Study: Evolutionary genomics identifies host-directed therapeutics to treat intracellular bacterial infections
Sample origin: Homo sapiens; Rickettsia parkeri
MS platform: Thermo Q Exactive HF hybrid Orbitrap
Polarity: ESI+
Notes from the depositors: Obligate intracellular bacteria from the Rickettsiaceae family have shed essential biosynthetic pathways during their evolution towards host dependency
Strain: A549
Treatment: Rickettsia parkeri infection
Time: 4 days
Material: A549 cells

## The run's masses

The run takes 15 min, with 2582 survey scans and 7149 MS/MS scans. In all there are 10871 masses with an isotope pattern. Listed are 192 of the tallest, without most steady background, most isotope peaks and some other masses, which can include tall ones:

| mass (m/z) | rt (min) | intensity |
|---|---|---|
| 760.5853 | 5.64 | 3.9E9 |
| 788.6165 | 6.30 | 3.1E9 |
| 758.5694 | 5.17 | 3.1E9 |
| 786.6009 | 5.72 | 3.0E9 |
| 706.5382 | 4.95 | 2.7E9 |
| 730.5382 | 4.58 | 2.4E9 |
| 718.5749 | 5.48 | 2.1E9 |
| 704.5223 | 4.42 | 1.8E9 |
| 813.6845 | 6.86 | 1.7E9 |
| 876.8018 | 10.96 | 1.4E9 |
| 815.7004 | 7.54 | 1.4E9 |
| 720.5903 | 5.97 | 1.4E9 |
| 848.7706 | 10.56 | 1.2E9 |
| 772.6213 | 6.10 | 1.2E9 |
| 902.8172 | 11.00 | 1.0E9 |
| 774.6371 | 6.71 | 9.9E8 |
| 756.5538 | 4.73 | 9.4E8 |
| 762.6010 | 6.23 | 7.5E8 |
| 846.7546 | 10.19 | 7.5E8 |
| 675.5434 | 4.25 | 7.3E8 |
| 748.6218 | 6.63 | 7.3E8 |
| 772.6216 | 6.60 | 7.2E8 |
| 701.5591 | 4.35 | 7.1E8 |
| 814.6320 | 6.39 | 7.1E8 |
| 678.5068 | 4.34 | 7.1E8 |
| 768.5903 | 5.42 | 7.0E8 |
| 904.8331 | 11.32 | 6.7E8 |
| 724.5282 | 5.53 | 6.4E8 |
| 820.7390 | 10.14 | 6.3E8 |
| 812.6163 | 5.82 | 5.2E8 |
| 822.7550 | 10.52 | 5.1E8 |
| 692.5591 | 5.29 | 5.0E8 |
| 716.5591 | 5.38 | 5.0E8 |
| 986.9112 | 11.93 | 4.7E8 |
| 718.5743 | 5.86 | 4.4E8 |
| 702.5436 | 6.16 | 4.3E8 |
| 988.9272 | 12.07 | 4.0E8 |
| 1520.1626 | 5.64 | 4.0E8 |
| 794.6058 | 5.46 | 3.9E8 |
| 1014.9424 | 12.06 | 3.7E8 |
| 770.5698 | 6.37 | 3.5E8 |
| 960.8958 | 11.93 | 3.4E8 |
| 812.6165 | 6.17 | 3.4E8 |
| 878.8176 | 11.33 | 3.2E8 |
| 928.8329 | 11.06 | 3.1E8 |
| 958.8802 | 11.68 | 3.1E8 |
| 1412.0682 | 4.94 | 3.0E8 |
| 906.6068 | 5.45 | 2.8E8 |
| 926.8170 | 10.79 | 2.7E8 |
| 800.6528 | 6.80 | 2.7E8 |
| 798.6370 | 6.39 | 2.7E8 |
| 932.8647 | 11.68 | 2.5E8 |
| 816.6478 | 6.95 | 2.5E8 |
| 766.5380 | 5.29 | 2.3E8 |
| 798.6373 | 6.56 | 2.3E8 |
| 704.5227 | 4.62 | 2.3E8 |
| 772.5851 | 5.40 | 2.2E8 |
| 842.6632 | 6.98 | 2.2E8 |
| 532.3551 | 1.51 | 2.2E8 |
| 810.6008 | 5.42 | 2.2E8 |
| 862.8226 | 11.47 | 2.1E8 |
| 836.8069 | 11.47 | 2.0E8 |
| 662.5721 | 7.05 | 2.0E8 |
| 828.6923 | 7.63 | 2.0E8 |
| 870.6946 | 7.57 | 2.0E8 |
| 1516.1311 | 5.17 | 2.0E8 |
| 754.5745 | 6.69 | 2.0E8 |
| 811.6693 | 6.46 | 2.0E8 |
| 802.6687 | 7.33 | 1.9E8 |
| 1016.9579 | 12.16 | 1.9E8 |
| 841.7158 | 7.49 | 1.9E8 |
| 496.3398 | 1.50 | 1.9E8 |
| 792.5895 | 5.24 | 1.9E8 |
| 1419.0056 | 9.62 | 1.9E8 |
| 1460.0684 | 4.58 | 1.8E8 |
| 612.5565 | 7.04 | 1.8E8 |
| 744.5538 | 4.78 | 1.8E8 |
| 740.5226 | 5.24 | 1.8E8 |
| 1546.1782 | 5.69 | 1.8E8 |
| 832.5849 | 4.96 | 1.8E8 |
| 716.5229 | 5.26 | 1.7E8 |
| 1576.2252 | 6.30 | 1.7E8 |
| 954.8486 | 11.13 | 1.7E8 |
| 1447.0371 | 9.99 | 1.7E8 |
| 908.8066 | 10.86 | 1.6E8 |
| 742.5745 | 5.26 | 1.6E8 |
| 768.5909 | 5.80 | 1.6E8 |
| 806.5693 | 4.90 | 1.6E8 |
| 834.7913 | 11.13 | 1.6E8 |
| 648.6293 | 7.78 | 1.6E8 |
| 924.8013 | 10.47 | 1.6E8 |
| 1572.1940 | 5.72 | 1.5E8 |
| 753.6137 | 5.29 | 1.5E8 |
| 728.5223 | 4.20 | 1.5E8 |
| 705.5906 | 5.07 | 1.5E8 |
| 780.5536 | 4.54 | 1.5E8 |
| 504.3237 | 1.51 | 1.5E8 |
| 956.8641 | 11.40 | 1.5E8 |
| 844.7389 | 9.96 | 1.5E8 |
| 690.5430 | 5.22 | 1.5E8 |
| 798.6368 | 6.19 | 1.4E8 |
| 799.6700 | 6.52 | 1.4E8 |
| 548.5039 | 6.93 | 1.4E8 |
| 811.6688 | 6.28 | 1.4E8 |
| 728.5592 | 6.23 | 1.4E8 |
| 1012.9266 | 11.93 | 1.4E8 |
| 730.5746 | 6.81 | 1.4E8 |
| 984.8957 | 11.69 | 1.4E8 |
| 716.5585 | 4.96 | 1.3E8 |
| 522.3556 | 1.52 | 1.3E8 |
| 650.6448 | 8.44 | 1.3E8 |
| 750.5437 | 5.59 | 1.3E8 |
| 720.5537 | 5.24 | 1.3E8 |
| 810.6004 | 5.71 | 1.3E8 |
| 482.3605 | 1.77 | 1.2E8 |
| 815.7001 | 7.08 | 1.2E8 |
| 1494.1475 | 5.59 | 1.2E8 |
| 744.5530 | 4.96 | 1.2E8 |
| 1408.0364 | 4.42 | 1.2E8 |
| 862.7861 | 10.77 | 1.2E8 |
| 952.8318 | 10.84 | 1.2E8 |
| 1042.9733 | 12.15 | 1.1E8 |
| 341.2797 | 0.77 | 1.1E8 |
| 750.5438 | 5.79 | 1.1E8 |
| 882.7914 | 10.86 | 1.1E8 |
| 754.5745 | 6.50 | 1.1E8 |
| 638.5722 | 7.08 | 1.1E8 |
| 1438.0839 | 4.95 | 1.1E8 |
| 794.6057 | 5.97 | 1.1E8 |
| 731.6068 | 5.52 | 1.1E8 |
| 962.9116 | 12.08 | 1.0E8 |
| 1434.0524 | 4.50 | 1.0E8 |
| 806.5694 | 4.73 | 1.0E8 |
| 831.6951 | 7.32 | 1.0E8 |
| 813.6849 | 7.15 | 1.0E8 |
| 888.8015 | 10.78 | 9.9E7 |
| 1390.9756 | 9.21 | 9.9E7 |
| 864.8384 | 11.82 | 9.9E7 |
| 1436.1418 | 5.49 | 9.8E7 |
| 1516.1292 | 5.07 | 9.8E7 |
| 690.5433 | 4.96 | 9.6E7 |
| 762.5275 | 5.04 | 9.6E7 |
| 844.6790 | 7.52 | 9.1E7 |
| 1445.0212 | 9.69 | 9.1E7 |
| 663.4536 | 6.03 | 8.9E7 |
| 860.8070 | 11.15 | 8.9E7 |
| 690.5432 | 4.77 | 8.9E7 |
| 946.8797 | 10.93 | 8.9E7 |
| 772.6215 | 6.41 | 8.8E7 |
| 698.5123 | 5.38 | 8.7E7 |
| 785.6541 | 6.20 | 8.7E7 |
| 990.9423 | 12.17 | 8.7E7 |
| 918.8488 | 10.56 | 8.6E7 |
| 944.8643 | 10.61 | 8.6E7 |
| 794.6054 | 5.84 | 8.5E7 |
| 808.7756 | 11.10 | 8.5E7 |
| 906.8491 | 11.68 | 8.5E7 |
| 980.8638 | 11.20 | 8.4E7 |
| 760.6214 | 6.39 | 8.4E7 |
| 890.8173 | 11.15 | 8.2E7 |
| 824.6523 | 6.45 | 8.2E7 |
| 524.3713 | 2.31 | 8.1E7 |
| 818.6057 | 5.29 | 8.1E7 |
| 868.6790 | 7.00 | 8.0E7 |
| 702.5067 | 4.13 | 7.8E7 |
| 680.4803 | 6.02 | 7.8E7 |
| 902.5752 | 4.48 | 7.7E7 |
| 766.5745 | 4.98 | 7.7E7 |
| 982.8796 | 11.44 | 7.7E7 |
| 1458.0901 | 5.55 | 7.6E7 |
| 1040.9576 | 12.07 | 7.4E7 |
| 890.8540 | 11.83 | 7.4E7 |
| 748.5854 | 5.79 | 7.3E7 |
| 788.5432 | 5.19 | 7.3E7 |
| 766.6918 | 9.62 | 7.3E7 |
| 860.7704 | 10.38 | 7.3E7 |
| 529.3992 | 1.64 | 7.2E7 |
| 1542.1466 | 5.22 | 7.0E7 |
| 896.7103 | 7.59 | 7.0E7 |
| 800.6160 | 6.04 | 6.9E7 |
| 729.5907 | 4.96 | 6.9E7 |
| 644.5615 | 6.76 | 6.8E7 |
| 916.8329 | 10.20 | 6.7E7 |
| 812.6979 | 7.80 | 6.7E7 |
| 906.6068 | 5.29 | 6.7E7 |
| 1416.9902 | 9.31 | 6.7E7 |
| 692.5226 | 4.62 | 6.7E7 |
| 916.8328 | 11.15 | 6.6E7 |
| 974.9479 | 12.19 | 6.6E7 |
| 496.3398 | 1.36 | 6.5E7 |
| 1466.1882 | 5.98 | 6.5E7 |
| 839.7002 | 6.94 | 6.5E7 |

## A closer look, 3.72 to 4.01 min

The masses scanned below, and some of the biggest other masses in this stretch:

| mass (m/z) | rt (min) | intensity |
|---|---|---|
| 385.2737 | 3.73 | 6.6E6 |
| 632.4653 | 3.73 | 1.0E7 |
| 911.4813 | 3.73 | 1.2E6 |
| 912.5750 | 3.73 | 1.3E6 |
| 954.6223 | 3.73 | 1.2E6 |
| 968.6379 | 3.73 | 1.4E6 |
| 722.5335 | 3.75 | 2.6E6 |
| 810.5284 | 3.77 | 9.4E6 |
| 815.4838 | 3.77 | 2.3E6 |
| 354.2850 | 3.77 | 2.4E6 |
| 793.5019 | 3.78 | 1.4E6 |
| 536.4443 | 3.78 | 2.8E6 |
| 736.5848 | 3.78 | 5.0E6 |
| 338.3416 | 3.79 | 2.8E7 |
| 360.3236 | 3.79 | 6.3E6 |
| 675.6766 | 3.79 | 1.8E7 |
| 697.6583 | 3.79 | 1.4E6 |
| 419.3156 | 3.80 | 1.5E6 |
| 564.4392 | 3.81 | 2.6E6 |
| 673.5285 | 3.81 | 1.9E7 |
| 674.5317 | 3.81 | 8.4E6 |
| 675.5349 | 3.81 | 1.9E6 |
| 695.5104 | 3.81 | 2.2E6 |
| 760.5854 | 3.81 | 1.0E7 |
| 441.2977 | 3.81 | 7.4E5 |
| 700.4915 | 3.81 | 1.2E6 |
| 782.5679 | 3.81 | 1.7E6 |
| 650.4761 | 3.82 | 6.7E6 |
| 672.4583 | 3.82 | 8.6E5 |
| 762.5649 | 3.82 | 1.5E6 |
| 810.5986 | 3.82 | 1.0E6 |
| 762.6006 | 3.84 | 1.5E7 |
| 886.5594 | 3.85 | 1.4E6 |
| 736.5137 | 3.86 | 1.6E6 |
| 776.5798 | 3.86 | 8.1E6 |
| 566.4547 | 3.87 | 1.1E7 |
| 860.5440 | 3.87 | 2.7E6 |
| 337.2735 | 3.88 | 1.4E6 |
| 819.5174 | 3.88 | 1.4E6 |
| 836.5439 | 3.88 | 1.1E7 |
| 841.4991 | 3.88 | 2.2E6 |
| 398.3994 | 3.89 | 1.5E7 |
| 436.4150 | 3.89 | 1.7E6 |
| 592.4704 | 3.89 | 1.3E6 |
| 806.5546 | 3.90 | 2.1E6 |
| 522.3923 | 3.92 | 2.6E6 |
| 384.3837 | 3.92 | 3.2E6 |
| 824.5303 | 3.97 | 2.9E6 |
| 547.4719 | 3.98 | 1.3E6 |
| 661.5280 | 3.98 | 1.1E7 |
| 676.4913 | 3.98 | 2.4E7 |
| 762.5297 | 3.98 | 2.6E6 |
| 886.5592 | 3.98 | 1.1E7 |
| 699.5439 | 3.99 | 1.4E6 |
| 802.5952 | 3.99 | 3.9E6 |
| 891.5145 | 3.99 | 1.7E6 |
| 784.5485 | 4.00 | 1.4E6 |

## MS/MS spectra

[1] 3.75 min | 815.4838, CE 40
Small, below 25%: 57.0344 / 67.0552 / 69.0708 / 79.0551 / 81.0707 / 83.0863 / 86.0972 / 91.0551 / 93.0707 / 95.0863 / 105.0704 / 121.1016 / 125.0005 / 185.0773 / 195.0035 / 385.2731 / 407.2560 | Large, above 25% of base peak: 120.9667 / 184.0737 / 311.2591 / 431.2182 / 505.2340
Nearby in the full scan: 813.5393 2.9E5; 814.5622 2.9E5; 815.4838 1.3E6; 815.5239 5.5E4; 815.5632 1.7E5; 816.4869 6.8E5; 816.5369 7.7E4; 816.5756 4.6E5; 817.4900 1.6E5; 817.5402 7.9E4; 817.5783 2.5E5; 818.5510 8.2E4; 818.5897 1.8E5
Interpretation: Fragments with one fitting formula: 121.1016 C9H13+, 105.0704 C8H9+, 95.0863 C7H11+, 93.0707 C7H9+, 91.0551 C7H7+, 86.0972 C5H12N+, 83.0863 C6H11+, 81.0707 C6H9+, 79.0551 C6H7+, 69.0708 C5H9+.

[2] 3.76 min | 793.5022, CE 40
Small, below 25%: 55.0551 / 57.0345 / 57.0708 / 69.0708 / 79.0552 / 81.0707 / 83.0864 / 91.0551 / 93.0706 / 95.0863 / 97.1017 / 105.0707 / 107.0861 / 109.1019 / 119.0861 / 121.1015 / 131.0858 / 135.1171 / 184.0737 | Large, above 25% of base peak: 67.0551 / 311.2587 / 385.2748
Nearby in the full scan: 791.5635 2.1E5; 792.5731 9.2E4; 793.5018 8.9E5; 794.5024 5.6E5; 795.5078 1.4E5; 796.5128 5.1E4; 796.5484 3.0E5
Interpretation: The ion is C44H74O10P+. Confidence 0.92. Likely class: Glycerophospholipids.
Peaks: 55.0551: C4H7+ | 57.0345: C3H5O+ | 57.0708: C4H9+ | 67.0551: C5H7+ | 69.0708: C5H9+ | 79.0552: C6H7+ | 81.0707: C6H9+ | 83.0864: C6H11+ | 91.0551: C7H7+ | 93.0706: C7H9+ | 95.0863: C7H11+ | 97.1017: C7H13+ | 105.0707: C8H9+ | 107.0861: C8H11+ | 109.1019: C8H13+ | 119.0861: C9H11+ | 121.1015: C9H13+ | 131.0858: C10H11+ | 135.1171: C10H15+ | 385.2748: C18H42O6P+

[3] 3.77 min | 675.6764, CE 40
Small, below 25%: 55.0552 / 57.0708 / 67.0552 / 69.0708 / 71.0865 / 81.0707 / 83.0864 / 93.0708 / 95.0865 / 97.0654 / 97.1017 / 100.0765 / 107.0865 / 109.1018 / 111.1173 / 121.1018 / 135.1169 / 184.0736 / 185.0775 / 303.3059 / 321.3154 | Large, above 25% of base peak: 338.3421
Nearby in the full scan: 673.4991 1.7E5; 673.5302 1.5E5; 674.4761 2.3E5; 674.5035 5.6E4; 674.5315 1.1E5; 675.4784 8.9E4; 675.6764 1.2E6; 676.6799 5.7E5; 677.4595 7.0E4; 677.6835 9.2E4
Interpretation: Ion formula probably C44H87N2O2+.

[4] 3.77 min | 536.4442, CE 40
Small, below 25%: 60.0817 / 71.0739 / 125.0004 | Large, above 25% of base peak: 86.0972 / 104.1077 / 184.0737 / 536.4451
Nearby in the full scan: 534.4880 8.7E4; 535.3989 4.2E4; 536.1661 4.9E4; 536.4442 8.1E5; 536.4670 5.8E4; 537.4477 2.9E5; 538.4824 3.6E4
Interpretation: Ion formula probably C29H63NO5P+. Confidence 0.80. Likely class: Glycerophospholipids.
Peaks: 60.0817: C3H10N+ | 86.0972: C5H12N+ | 104.1077: C5H14NO+ | 125.0004: C2H6O4P+ | 184.0737: C5H15NO4P+ | 536.4451: C29H63NO5P+ (precursor)

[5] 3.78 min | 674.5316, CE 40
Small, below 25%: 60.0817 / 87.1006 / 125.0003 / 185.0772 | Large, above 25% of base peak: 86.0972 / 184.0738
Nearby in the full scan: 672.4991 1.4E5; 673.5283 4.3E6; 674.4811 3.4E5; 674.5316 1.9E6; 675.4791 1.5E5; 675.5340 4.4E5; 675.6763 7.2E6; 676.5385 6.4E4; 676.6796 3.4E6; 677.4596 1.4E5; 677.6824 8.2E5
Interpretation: [M+H]+ of SM 32:2;O2, C37H73N2O6P. The selected precursor is its M+1 isotope peak. Confidence 0.91.

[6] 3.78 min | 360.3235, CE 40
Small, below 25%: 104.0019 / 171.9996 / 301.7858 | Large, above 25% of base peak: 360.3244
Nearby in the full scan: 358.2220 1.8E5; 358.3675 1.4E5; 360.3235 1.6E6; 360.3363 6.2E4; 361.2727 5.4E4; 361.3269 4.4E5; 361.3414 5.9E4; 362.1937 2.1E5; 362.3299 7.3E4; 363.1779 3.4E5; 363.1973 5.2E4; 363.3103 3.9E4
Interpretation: The ion is C22H43NNaO+. Another ion of the same compound would help confirm this.

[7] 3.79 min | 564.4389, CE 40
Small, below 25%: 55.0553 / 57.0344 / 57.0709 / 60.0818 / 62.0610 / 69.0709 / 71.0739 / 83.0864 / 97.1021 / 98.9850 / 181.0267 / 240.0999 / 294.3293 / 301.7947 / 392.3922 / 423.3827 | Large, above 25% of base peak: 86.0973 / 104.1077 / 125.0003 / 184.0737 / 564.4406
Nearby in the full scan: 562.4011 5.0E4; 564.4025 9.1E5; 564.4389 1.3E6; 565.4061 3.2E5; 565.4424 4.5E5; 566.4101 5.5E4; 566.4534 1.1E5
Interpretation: C30H63NO6P+; most likely C30H62NO6P as [M+H]+. No structure assigned. Confidence 0.88. Likely class: Glycerophospholipids.
Peaks: 55.0553: C4H7+ | 57.0344: C3H5O+ | 57.0709: C4H9+ | 60.0818: C3H10N+ | 62.0610: C2H8NO+ | 69.0709: C5H9+ | 83.0864: C6H11+ | 86.0973: C5H12N+ | 97.1021: C7H13+ | 98.9850: H4O4P+ | 104.1077: C5H14NO+ | 125.0003: C2H6O4P+ | 181.0267: C5H10O5P+ | 184.0737: C5H15NO4P+ | 392.3922: C26H50NO+ | 564.4406: C30H63NO6P+ (precursor)

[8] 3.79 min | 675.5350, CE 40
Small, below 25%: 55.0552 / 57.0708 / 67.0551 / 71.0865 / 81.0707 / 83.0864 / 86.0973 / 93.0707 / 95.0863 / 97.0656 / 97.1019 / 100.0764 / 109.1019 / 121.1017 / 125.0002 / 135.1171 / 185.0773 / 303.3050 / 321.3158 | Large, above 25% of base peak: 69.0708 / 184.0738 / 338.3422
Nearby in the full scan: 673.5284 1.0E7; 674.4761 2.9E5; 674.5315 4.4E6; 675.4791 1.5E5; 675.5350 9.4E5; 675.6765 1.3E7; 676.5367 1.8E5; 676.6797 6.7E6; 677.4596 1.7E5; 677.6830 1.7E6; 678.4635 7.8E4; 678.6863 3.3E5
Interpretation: Ion formula probably C37H74N2O6P+. The selected precursor is its M+2 isotope peak. Confidence 0.84. The spectrum may be mixed.

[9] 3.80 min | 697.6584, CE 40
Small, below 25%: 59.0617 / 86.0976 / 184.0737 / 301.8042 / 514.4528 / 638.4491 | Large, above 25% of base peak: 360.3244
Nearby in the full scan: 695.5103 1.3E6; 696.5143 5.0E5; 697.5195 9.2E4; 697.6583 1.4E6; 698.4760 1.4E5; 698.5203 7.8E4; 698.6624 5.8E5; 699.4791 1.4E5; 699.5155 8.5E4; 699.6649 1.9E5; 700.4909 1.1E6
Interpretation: Appears at about the same time as scan 6, and the two masses fit one molecule, C22H43NO, as [M+Na]+ there and [2M+Na]+ here. The ion is then C44H86N2NaO2+.

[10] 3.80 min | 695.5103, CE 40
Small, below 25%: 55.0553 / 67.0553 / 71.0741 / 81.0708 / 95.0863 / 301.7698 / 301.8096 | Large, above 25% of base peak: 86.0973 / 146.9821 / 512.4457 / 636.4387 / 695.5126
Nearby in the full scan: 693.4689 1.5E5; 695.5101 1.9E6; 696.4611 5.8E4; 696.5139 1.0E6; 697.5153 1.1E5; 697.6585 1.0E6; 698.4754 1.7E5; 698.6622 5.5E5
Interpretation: C37H73N2NaO6P+; most likely C37H73N2O6P as [M+Na]+. No structure assigned. Confidence 0.97. Likely class: Sphingolipids.
Peaks: 55.0553: C4H7+ | 67.0553: C5H7+ | 81.0708: C6H9+ | 86.0973: C5H12N+ | 95.0863: C7H11+ | 146.9821: C2H5NaO4P+ | 512.4457: C32H59NNaO2+ | 636.4387: C34H64NNaO6P+ (loss of C3H9N) | 695.5126: C37H73N2NaO6P+ (precursor)

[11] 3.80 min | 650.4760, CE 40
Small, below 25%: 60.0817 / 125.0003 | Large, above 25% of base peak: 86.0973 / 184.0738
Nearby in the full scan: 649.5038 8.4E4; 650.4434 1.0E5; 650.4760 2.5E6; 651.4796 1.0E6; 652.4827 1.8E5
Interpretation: Level 3: PC 26:0 | C34H68NO8P | [M+H]+.
Peaks: 60.0817: C3H10N+ | 86.0973: C5H12N+ | 125.0003: C2H6O4P+ | 184.0738: C5H15NO4P+

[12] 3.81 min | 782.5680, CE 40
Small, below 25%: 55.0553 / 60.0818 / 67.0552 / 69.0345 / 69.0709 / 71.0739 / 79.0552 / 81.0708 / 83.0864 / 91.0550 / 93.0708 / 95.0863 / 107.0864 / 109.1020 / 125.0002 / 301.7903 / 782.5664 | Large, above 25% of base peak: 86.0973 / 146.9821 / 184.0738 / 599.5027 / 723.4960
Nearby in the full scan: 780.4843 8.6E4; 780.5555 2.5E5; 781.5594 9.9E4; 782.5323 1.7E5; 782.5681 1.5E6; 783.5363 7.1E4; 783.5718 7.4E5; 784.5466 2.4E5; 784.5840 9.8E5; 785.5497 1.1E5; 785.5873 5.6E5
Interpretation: The ion is C42H82NNaO8P+. Confidence 0.95. Likely class: Glycerophospholipids.
Peaks: 55.0553: C4H7+ | 60.0818: C3H10N+ | 67.0552: C5H7+ | 69.0345: C4H5O+ | 69.0709: C5H9+ | 79.0552: C6H7+ | 81.0708: C6H9+ | 83.0864: C6H11+ | 86.0973: C5H12N+ | 91.0550: C7H7+ | 93.0708: C7H9+ | 95.0863: C7H11+ | 107.0864: C8H11+ | 109.1020: C8H13+ | 146.9821: C2H5NaO4P+ | 723.4960: C39H73NaO8P+ (loss of C3H9N) | 782.5664: C42H82NNaO8P+ (precursor)

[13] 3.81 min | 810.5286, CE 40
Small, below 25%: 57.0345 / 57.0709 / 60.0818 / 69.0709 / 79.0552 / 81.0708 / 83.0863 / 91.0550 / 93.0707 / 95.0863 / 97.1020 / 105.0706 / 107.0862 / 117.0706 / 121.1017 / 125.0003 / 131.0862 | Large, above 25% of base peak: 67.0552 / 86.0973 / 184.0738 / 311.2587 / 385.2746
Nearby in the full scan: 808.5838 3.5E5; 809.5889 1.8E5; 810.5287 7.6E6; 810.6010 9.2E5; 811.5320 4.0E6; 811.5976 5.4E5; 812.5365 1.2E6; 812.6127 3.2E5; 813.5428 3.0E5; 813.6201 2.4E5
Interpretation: Appears at about the same time as scan 2, and together they fit one molecule, C44H73O10P, as [M+H]+ there and [M+NH4]+ here. The ion is then C44H77NO10P+.
Peaks: 57.0345: C3H5O+ | 57.0709: C4H9+ | 60.0818: C3H10N+ | 67.0552: C5H7+ | 69.0709: C5H9+ | 79.0552: C6H7+ | 81.0708: C6H9+ | 83.0863: C6H11+ | 86.0973: C5H12N+ | 91.0550: C7H7+ | 93.0707: C7H9+ | 95.0863: C7H11+ | 97.1020: C7H13+ | 105.0706: C8H9+ | 107.0862: C8H11+ | 117.0706: C9H9+ | 121.1017: C9H13+ | 125.0003: C2H6O4P+ | 131.0862: C10H11+ | 184.0738: C5H15NO4P+ | 385.2746: C18H42O6P+

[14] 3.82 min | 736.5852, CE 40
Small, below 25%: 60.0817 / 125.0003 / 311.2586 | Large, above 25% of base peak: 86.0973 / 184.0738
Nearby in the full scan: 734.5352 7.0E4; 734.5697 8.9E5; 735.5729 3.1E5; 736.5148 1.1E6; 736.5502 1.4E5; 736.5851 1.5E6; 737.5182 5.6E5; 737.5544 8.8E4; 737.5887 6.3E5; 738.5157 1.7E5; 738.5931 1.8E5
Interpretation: Tentatively the lipid PC O-32:0;O (C40H82NO8P, [M+H]+). Confidence 0.65.
Peaks: 60.0817: C3H10N+ | 86.0973: C5H12N+ | 125.0003: C2H6O4P+ | 184.0738: C5H15NO4P+

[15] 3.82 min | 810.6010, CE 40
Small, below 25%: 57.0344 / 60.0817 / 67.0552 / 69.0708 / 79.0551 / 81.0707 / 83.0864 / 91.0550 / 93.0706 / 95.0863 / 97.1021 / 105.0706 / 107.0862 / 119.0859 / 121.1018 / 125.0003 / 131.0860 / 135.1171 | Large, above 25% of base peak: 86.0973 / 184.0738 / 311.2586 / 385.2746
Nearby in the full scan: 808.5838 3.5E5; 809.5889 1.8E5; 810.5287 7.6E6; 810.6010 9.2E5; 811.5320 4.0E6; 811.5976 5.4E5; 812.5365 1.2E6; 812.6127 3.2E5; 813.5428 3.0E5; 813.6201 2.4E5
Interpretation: Ion formula probably C46H85NO8P+. Confidence 0.84. Likely class: Glycerophospholipids. The spectrum may be mixed.
Peaks: 57.0344: C3H5O+ | 60.0817: C3H10N+ | 67.0552: C5H7+ | 69.0708: C5H9+ | 79.0551: C6H7+ | 81.0707: C6H9+ | 83.0864: C6H11+ | 86.0973: C5H12N+ | 91.0550: C7H7+ | 93.0706: C7H9+ | 95.0863: C7H11+ | 97.1021: C7H13+ | 105.0706: C8H9+ | 107.0862: C8H11+ | 119.0859: C9H11+ | 121.1018: C9H13+ | 125.0003: C2H6O4P+ | 131.0860: C10H11+ | 135.1171: C10H15+ | 184.0738: C5H15NO4P+ | 385.2746: C18H42O6P+

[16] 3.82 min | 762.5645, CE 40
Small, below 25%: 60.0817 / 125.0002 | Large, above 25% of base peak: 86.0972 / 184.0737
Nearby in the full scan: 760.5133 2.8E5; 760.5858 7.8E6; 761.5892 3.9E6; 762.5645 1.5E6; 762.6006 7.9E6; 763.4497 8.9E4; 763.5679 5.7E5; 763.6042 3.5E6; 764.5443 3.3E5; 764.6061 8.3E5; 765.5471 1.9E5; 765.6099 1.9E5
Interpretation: Tentatively the lipid PC 33:1;O (C41H81NO9P, [M]+). Confidence 0.87. The spectrum may be mixed.
Peaks: 60.0817: C3H10N+ | 86.0972: C5H12N+ | 125.0002: C2H6O4P+ | 184.0737: C5H15NO4P+

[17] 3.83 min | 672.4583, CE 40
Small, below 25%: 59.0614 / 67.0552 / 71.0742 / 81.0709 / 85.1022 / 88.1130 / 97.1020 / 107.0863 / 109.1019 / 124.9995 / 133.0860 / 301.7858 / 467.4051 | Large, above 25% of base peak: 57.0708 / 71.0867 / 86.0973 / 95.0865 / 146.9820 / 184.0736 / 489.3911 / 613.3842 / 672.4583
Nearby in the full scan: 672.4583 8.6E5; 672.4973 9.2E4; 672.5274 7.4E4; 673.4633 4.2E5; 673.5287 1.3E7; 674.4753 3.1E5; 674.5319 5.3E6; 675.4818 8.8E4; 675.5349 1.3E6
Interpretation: Elutes with scan 11, and the two masses fit one molecule, C34H68NO8P, as [M+H]+ there and [M+Na]+ here. So this ion is probably C34H68NNaO8P+.
Peaks: 57.0708: C4H9+ | 67.0552: C5H7+ | 71.0867: C5H11+ | 81.0709: C6H9+ | 85.1022: C6H13+ | 86.0973: C5H12N+ | 88.1130: C5H14N+ | 95.0865: C7H11+ | 97.1020: C7H13+ | 107.0863: C8H11+ | 109.1019: C8H13+ | 146.9820: C2H5NaO4P+ | 672.4583: C34H68NNaO8P+ (precursor)

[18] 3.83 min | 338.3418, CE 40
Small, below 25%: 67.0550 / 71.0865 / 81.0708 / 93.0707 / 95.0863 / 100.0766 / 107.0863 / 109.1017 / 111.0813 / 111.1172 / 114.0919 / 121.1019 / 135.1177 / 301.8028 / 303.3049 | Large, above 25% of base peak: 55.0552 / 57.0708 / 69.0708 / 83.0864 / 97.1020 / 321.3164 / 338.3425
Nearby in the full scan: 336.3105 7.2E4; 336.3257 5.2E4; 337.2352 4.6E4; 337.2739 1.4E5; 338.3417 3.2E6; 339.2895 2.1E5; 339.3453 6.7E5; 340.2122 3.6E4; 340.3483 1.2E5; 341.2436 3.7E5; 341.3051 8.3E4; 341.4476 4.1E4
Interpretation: Elutes with scan 6, and together they fit one molecule, C22H43NO, as [M+Na]+ there and [M+H]+ here. Probably FA 22:1 amide, C22H43NO, as [M+H]+. Confidence 0.85.
Peaks: 55.0552: C4H7+ | 57.0708: C4H9+ | 67.0550: C5H7+ | 69.0708: C5H9+ | 71.0865: C5H11+ | 81.0708: C6H9+ | 83.0864: C6H11+ | 93.0707: C7H9+ | 95.0863: C7H11+ | 97.1020: C7H13+ | 100.0766: C5H10NO+ | 107.0863: C8H11+ | 109.1017: C8H13+ | 111.0813: C7H11O+ | 111.1172: C8H15+ | 114.0919: C6H12NO+ | 121.1019: C9H13+ | 135.1177: C10H15+ | 321.3164: C22H41O+ (loss of NH3) | 338.3425: C22H44NO+ (precursor)

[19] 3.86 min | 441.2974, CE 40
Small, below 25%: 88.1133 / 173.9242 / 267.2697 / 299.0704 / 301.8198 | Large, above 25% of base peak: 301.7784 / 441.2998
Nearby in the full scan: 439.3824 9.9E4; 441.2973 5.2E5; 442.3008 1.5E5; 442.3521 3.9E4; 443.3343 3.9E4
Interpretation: The ion is C26H42NaO4+. Another ion of the same compound would help confirm this.

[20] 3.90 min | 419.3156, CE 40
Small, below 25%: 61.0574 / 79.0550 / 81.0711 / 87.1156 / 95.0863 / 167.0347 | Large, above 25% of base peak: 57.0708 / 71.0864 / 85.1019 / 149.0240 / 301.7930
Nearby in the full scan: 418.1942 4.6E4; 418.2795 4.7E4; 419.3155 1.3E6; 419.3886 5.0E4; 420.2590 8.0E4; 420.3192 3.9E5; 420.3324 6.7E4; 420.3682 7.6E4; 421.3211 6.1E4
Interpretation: Fragments with one fitting formula: 95.0863 C7H11+, 85.1019 C6H13+, 79.0550 C6H7+, 71.0864 C5H11+.

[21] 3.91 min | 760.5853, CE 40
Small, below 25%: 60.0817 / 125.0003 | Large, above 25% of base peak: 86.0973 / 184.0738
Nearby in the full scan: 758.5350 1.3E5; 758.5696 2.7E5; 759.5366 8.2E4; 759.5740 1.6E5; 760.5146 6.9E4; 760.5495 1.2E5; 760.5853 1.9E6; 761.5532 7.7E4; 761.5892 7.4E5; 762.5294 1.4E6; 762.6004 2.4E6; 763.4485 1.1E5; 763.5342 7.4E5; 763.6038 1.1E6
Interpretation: Level 3: PC 34:1 | C42H82NO8P | [M+H]+. Only the total of carbons and double bonds is known.
Peaks: 60.0817: C3H10N+ | 86.0973: C5H12N+ | 125.0003: C2H6O4P+ | 184.0738: C5H15NO4P+

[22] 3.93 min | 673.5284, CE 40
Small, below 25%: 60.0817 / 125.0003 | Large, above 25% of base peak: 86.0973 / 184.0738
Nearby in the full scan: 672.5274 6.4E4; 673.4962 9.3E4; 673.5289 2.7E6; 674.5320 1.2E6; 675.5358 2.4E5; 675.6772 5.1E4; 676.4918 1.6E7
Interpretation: Appears at about the same time as scan 10, and the two masses fit one molecule, C37H73N2O6P, as [M+Na]+ there and [M+H]+ here. SM 32:2;O2, C37H73N2O6P, [M+H]+; sphingomyelin by its class-specific fragments. Sum composition; the individual chains are not resolved.
Peaks: 60.0817: C3H10N+ | 86.0973: C5H12N+ | 125.0003: C2H6O4P+ | 184.0738: C5H15NO4P+

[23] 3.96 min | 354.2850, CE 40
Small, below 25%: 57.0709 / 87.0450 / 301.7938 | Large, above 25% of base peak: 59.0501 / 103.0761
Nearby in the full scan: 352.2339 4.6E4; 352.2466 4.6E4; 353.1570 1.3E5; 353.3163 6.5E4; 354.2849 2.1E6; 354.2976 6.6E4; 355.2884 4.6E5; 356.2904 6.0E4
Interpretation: C17H40NO6+; most likely C17H36O6 as [M+NH4]+. No structure assigned. Confidence 0.95. Likely class: Organooxygen compounds.
Peaks: 57.0709: C4H9+ | 59.0501: C3H7O+ | 87.0450: C4H7O2+ | 103.0761: C5H11O2+
Possible structures for C17H36O6 [M+NH4]+ (probability): CCCCOCCOCCOCOCCOCCOCCCC, p=38% | something else, p=62%

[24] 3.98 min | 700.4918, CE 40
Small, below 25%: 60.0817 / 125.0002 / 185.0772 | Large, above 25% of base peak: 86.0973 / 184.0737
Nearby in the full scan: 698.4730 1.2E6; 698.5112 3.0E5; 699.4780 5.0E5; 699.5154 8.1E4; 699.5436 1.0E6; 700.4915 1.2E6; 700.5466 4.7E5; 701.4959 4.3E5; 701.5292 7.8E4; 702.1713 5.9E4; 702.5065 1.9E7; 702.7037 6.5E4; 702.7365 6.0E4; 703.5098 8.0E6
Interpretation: phosphatidylcholine; PC 30:3; C38H70NO8P; [M+H]+.
Peaks: 60.0817: C3H10N+ | 86.0973: C5H12N+ | 125.0002: C2H6O4P+ | 184.0737: C5H15NO4P+

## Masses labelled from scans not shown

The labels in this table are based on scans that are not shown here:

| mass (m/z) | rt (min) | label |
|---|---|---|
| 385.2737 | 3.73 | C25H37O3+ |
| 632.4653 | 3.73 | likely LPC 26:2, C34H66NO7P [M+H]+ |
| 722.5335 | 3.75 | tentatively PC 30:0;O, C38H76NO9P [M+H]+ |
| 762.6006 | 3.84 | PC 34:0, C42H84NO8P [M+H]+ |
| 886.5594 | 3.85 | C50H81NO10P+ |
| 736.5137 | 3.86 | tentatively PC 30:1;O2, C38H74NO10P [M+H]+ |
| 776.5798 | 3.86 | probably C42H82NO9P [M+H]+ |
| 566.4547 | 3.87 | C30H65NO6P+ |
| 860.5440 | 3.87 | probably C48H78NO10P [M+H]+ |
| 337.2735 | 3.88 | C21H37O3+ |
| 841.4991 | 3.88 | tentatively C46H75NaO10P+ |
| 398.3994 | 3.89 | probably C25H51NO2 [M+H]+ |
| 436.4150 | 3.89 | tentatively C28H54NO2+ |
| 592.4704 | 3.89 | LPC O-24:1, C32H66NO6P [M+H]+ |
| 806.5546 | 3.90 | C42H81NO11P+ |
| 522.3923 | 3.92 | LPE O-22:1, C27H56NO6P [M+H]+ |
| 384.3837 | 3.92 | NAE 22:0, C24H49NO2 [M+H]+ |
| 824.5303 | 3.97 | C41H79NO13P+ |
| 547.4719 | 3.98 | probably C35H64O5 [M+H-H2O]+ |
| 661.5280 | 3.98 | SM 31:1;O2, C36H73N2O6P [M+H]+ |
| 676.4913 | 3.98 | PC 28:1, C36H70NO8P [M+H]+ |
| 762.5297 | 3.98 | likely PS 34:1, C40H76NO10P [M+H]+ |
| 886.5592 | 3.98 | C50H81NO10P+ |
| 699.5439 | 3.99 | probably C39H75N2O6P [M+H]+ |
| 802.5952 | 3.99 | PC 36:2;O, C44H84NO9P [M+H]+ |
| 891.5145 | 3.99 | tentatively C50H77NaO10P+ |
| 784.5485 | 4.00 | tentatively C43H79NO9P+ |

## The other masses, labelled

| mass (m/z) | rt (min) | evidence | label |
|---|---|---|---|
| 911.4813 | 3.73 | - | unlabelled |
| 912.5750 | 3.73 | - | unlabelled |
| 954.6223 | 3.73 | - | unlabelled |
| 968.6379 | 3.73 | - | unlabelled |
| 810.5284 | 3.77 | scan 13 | tentatively C44H77NO10P+, which with 793.5019 and 815.4838 fits [M+NH4]+ of C44H73O10P |
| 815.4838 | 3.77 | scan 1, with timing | probably [M+Na]+ of the molecule that gives 810.5284 (tentatively C44H73O10P) |
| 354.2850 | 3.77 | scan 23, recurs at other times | probably C17H36O6 [M+NH4]+ (perhaps background, or a peak's tail) |
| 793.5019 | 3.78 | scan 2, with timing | probably [M+H]+ of the molecule that gives 810.5284 (tentatively C44H73O10P) |
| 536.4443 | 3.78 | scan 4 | tentatively C29H63NO5P+ |
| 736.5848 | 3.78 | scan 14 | tentatively PC O-32:0;O, C40H82NO8P [M+H]+ |
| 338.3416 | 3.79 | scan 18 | likely FA 22:1 amide, C22H43NO [M+H]+, usually a lab contaminant |
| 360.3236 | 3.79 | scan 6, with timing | probably [M+Na]+ of the molecule that gives 338.3416 (likely FA 22:1 amide), usually a lab contaminant |
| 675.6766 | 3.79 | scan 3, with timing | probably [2M+H]+ of the molecule that gives 338.3416 (likely FA 22:1 amide), usually a lab contaminant |
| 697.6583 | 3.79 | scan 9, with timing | probably [2M+Na]+ of the molecule that gives 338.3416 (likely FA 22:1 amide), usually a lab contaminant |
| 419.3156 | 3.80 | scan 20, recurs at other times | unlabelled (perhaps background, or a peak's tail) |
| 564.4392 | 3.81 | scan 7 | probably C30H62NO6P [M+H]+ |
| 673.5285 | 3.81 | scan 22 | SM 32:2;O2, C37H73N2O6P [M+H]+ |
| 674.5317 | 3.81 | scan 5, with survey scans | probably an isotope peak of 673.5285 |
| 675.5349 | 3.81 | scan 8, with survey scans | probably an isotope peak of 673.5285 |
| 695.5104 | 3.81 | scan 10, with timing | probably [M+Na]+ of the molecule that gives 673.5285 (SM 32:2;O2) |
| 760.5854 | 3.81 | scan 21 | PC 34:1, C42H82NO8P [M+H]+ |
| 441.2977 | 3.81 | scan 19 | probably C26H42NaO4+ |
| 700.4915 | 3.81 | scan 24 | PC 30:3, C38H70NO8P [M+H]+ |
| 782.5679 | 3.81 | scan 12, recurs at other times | C42H82NNaO8P+ (perhaps background, or a peak's tail) |
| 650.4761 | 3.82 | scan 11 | PC 26:0, C34H68NO8P [M+H]+ |
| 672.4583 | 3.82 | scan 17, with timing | probably [M+Na]+ of the molecule that gives 650.4761 (PC 26:0) |
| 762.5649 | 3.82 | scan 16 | tentatively PC 33:1;O, C41H81NO9P [M]+ (the spectrum may be mixed) |
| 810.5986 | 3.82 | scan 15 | tentatively C46H85NO8P+ (the spectrum may be mixed) |
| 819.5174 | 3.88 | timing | probably [M+H]+ of the molecule that gives 841.4991 (tentatively C46H75O10P) |
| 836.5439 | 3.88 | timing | probably [M+NH4]+ of the molecule that gives 841.4991 (tentatively C46H75O10P) |

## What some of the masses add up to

- At 3.77 min, 3 masses probably come from one molecule, C44H73O10P: 810.5284 [M+NH4]+, 793.5019 [M+H]+ and 815.4838 [M+Na]+.
- At 3.79 min, 4 masses probably come from one molecule, likely FA 22:1 amide (C22H43NO), usually a lab contaminant: 338.3416 [M+H]+, 360.3236 [M+Na]+, 675.6766 [2M+H]+ and 697.6583 [2M+Na]+.
- At 3.81 min, 2 masses probably come from one molecule, SM 32:2;O2 (C37H73N2O6P): 673.5285 [M+H]+ and 695.5104 [M+Na]+.
- At 3.82 min, 2 masses probably come from one molecule, PC 26:0 (C34H68NO8P): 650.4761 [M+H]+ and 672.4583 [M+Na]+.
- At 3.88 min, 3 masses probably come from one molecule, C46H75O10P: 841.4991 [M+Na]+, 819.5174 [M+H]+ and 836.5439 [M+NH4]+.